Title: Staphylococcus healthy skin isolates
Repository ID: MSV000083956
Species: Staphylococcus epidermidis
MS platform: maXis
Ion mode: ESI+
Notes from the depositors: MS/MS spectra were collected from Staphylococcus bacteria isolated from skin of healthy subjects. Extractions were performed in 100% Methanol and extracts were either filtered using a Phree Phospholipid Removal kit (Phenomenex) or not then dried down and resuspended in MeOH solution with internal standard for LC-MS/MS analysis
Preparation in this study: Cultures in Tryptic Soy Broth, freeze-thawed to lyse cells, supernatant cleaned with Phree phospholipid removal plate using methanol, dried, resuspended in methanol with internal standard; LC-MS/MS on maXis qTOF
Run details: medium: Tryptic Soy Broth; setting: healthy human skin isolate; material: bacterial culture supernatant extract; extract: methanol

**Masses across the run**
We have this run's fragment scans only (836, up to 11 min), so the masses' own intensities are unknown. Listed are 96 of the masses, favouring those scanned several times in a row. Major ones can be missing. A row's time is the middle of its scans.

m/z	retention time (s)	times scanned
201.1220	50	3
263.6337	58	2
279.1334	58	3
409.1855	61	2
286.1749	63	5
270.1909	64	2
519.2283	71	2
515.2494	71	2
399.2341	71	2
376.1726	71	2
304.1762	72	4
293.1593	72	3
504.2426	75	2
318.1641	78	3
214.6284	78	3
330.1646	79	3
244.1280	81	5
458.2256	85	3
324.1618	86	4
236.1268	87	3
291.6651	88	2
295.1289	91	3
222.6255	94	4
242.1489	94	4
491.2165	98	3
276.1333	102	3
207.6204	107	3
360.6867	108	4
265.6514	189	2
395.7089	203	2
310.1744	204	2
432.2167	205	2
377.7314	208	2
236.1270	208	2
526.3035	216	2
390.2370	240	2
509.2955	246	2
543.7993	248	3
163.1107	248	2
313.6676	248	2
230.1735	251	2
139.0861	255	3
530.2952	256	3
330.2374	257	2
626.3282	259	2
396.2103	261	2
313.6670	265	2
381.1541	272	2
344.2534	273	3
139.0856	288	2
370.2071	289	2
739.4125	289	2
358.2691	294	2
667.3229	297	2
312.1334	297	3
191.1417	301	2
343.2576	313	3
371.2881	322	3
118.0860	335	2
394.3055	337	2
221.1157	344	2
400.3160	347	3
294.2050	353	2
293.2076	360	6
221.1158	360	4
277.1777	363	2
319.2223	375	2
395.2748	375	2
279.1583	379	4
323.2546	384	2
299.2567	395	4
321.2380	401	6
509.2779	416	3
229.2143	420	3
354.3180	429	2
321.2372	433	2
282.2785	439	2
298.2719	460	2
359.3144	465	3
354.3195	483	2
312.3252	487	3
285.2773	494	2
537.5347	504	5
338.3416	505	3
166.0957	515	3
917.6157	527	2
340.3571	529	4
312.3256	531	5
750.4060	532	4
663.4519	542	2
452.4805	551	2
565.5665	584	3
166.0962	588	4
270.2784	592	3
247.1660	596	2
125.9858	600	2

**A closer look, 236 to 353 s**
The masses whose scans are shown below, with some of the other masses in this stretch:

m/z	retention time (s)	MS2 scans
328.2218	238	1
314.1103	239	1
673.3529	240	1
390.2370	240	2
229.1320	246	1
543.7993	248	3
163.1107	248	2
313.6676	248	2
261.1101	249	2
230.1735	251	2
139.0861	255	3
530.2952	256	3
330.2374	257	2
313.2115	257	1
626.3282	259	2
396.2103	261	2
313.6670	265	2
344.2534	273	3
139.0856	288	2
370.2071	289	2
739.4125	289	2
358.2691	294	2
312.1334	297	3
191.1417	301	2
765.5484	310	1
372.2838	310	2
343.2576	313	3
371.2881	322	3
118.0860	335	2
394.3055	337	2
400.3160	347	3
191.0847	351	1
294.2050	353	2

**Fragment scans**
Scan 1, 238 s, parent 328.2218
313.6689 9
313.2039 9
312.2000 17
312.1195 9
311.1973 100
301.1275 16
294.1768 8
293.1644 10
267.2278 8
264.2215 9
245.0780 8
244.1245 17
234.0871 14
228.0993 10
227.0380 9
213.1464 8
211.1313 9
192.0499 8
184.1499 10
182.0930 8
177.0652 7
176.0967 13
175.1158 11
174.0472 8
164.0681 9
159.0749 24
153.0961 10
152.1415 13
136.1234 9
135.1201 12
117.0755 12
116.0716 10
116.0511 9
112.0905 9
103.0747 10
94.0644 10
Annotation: Neutral losses: NH3 to 311.1973. Formula candidates: C16H30N3O4+ 0.82. The first would be C16H29N3O4 as [M+H]+. Under C16H30N3O4+: fragments: 311.1973 C16H27N2O4+, 228.0993 C9H14N3O4+, 211.1313 C12H19O3+, 182.0930 C8H12N3O2+, 177.0652 C9H9N2O2+, 164.0681 C4H10N3O4+, 159.0749 C6H11N2O3+, 152.1415 C10H18N+, 116.0716 C5H10NO2+, 116.0511 C8H6N+, 103.0747 C5H11O2+, 94.0644 C6H8N+. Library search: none.

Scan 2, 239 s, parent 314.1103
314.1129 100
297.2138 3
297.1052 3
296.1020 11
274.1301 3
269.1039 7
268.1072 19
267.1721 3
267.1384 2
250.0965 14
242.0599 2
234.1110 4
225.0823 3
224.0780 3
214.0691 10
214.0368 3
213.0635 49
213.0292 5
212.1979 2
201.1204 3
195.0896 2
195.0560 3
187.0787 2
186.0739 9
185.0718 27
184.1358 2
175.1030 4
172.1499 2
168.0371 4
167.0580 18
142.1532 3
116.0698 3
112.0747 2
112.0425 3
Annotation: C16H16N3O4+; most likely C16H15N3O4 as [M+H]+. No structure assigned. This scan alone may not settle the call. Confidence 0.73.
Assigned peaks: 112.0747 C6H10NO+ | 116.0698 C5H10NO2+ loss of C11H6N2O2 | 185.0718 C11H9N2O+ loss of C5H7NO3 | 195.0560 C12H7N2O+ loss of C4H9NO3 | 195.0896 C13H11N2+ loss of C3H5NO4 | 213.0635 C12H9N2O2+ loss of C4H7NO2 | 250.0965 C15H12N3O+ loss of CH2O2 + H2O | 268.1072 C15H14N3O2+ loss of CH2O2 | 296.1020 C16H14N3O3+ loss of H2O | 314.1129 precursor

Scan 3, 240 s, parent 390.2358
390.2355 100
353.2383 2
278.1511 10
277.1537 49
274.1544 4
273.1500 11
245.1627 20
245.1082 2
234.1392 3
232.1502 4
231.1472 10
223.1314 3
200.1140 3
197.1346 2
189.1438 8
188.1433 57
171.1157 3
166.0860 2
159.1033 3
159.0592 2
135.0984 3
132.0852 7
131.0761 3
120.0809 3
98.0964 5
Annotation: Tentative composition C21H32N3O4+. This scan alone may not settle the call. Confidence 0.76.
Assigned peaks: 98.0964 C6H12N+ | 120.0809 C8H10N+ | 166.0860 C9H12NO2+ | 171.1157 C13H15+ | 188.1433 C13H18N+ | 197.1346 C15H17+ loss of C6H15N3O4 | 223.1314 C13H19O3+ loss of C8H13N3O | 231.1472 C14H19N2O+ loss of C7H13NO3 | 245.1627 C15H21N2O+ loss of C6H11NO3 | 273.1500 C17H21O3+ loss of C4H11N3O | 277.1537 C15H21N2O3+ loss of C6H11NO | 390.2355 precursor

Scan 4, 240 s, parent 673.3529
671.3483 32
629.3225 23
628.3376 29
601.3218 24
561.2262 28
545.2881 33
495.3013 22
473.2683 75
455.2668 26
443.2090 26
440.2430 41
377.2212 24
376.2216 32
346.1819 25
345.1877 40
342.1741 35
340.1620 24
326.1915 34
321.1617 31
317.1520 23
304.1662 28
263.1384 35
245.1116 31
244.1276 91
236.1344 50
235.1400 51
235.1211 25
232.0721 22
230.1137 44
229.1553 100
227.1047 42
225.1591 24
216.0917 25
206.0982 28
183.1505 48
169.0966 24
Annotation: Tentative composition C31H50N6NaO9+. This ion alone may not settle the call. Confidence 0.63.
Assigned peaks: 183.1505 C10H19N2O+ | 206.0982 C15H12N+ | 561.2262 C23H34N6NaO9+ loss of C8H16 | 628.3376 C30H47N5NaO8+ loss of CH3NO

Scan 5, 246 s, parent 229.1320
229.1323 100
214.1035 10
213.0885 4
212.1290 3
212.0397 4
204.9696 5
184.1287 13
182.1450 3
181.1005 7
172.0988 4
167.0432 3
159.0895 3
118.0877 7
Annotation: The ion is C14H17N2O+. This scan alone may not settle the call.

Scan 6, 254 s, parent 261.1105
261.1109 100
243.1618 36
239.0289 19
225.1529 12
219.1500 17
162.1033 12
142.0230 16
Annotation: Tentative composition C15H17O4+. This scan alone may not settle the call.

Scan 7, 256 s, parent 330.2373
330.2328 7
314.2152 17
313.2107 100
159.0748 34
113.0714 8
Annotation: C16H31N3O4, [M+H]+: NC(=O)NCCCC(NC(=O)CCCCCCCCC)C(=O)O or an isomer (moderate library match).
Assigned peaks: 113.0714 C5H9N2O+ | 159.0748 C6H11N2O3+ loss of C10H21NO | 313.2107 C16H29N2O4+ loss of NH3

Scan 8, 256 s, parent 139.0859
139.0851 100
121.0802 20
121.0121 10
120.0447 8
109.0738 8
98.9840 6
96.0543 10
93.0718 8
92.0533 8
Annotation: The ion is C7H11N2O+. This scan alone may not settle the call.

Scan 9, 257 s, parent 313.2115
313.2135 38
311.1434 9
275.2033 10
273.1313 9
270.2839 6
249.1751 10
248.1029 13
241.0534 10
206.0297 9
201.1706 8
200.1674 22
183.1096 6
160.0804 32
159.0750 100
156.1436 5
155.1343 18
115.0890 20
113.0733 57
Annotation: Elutes with scan 7, and the two masses fit one molecule, C16H31N3O4, as [M+H]+ there and [M+H-NH3]+ here. The ion is then C16H29N2O4+.

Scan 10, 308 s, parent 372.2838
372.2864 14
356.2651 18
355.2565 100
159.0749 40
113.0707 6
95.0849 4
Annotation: Level 3: related to FA 14:1 amide of citrulline, with -C (-12.0000 Da). That gives C19H37N3O4 ([M+H]+). The formula is firmer than the structure.
Assigned peaks: 95.0849 C7H11+ | 113.0707 C5H9N2O+ | 159.0749 C6H11N2O3+ | 355.2565 C19H35N2O4+ loss of NH3 | 372.2864 precursor

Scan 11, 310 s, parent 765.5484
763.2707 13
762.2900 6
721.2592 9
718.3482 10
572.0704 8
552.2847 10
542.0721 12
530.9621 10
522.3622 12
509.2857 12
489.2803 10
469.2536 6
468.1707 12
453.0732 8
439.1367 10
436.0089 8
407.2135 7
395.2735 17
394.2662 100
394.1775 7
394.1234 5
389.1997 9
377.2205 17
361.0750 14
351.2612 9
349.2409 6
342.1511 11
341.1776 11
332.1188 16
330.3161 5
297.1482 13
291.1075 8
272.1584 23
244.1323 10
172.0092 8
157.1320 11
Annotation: Elutes with scan 10, and together they fit one molecule, C19H37N3O4, as [M+H]+ there and [2M+Na]+ here. The ion is then C38H74N6NaO8+.
Assigned peaks: 489.2803 C26H42NaO7+ | 509.2857 C24H42N2NaO8+

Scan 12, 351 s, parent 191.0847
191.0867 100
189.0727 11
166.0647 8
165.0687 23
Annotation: Tentative composition C15H11+. Confidence 0.59.
Assigned peaks: 165.0687 C13H9+ loss of C2H2 | 191.0867 precursor

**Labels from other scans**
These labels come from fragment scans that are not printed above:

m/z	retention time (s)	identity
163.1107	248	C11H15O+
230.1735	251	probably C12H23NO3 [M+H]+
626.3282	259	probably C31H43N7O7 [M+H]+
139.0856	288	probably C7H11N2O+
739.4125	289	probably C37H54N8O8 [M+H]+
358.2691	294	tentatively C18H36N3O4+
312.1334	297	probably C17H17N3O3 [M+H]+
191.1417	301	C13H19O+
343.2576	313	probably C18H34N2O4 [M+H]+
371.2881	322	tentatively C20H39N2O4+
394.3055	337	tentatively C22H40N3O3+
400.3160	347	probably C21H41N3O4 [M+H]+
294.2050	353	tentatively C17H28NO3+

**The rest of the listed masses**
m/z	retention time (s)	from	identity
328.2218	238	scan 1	no label
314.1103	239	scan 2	probably C16H15N3O4 [M+H]+
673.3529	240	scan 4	tentatively C31H50N6NaO9+
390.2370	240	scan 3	tentatively C21H32N3O4+
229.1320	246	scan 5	probably C14H17N2O+
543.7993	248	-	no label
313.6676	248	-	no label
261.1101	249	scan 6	tentatively C15H17O4+
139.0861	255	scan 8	probably C7H11N2O+
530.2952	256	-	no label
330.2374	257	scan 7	tentatively CCCCCCCCCC(=O)NC(CCCNC(N)=O)C(=O)O or an isomer, C16H31N3O4 [M+H]+
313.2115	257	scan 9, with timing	probably [M+H-NH3]+ of the molecule that gives 330.2374 (tentatively CCCCCCCCCC(=O)NC(CCCNC(N)=O)C(=O)O or an isomer)
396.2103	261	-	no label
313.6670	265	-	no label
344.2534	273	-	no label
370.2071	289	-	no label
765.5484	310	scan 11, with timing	probably [2M+Na]+ of the molecule that gives 372.2838 (C19H37N3O4)
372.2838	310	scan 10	probably C19H37N3O4 [M+H]+
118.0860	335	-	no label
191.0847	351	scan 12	tentatively C15H11+

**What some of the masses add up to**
- At 257 s, 2 masses probably come from one molecule, tentatively CCCCCCCCCC(=O)NC(CCCNC(N)=O)C(=O)O or an isomer (C16H31N3O4): 330.2374 [M+H]+ and 313.2115 [M+H-NH3]+.
- At 310 s, 2 masses probably come from one molecule, C19H37N3O4: 372.2838 [M+H]+ and 765.5484 [2M+Na]+.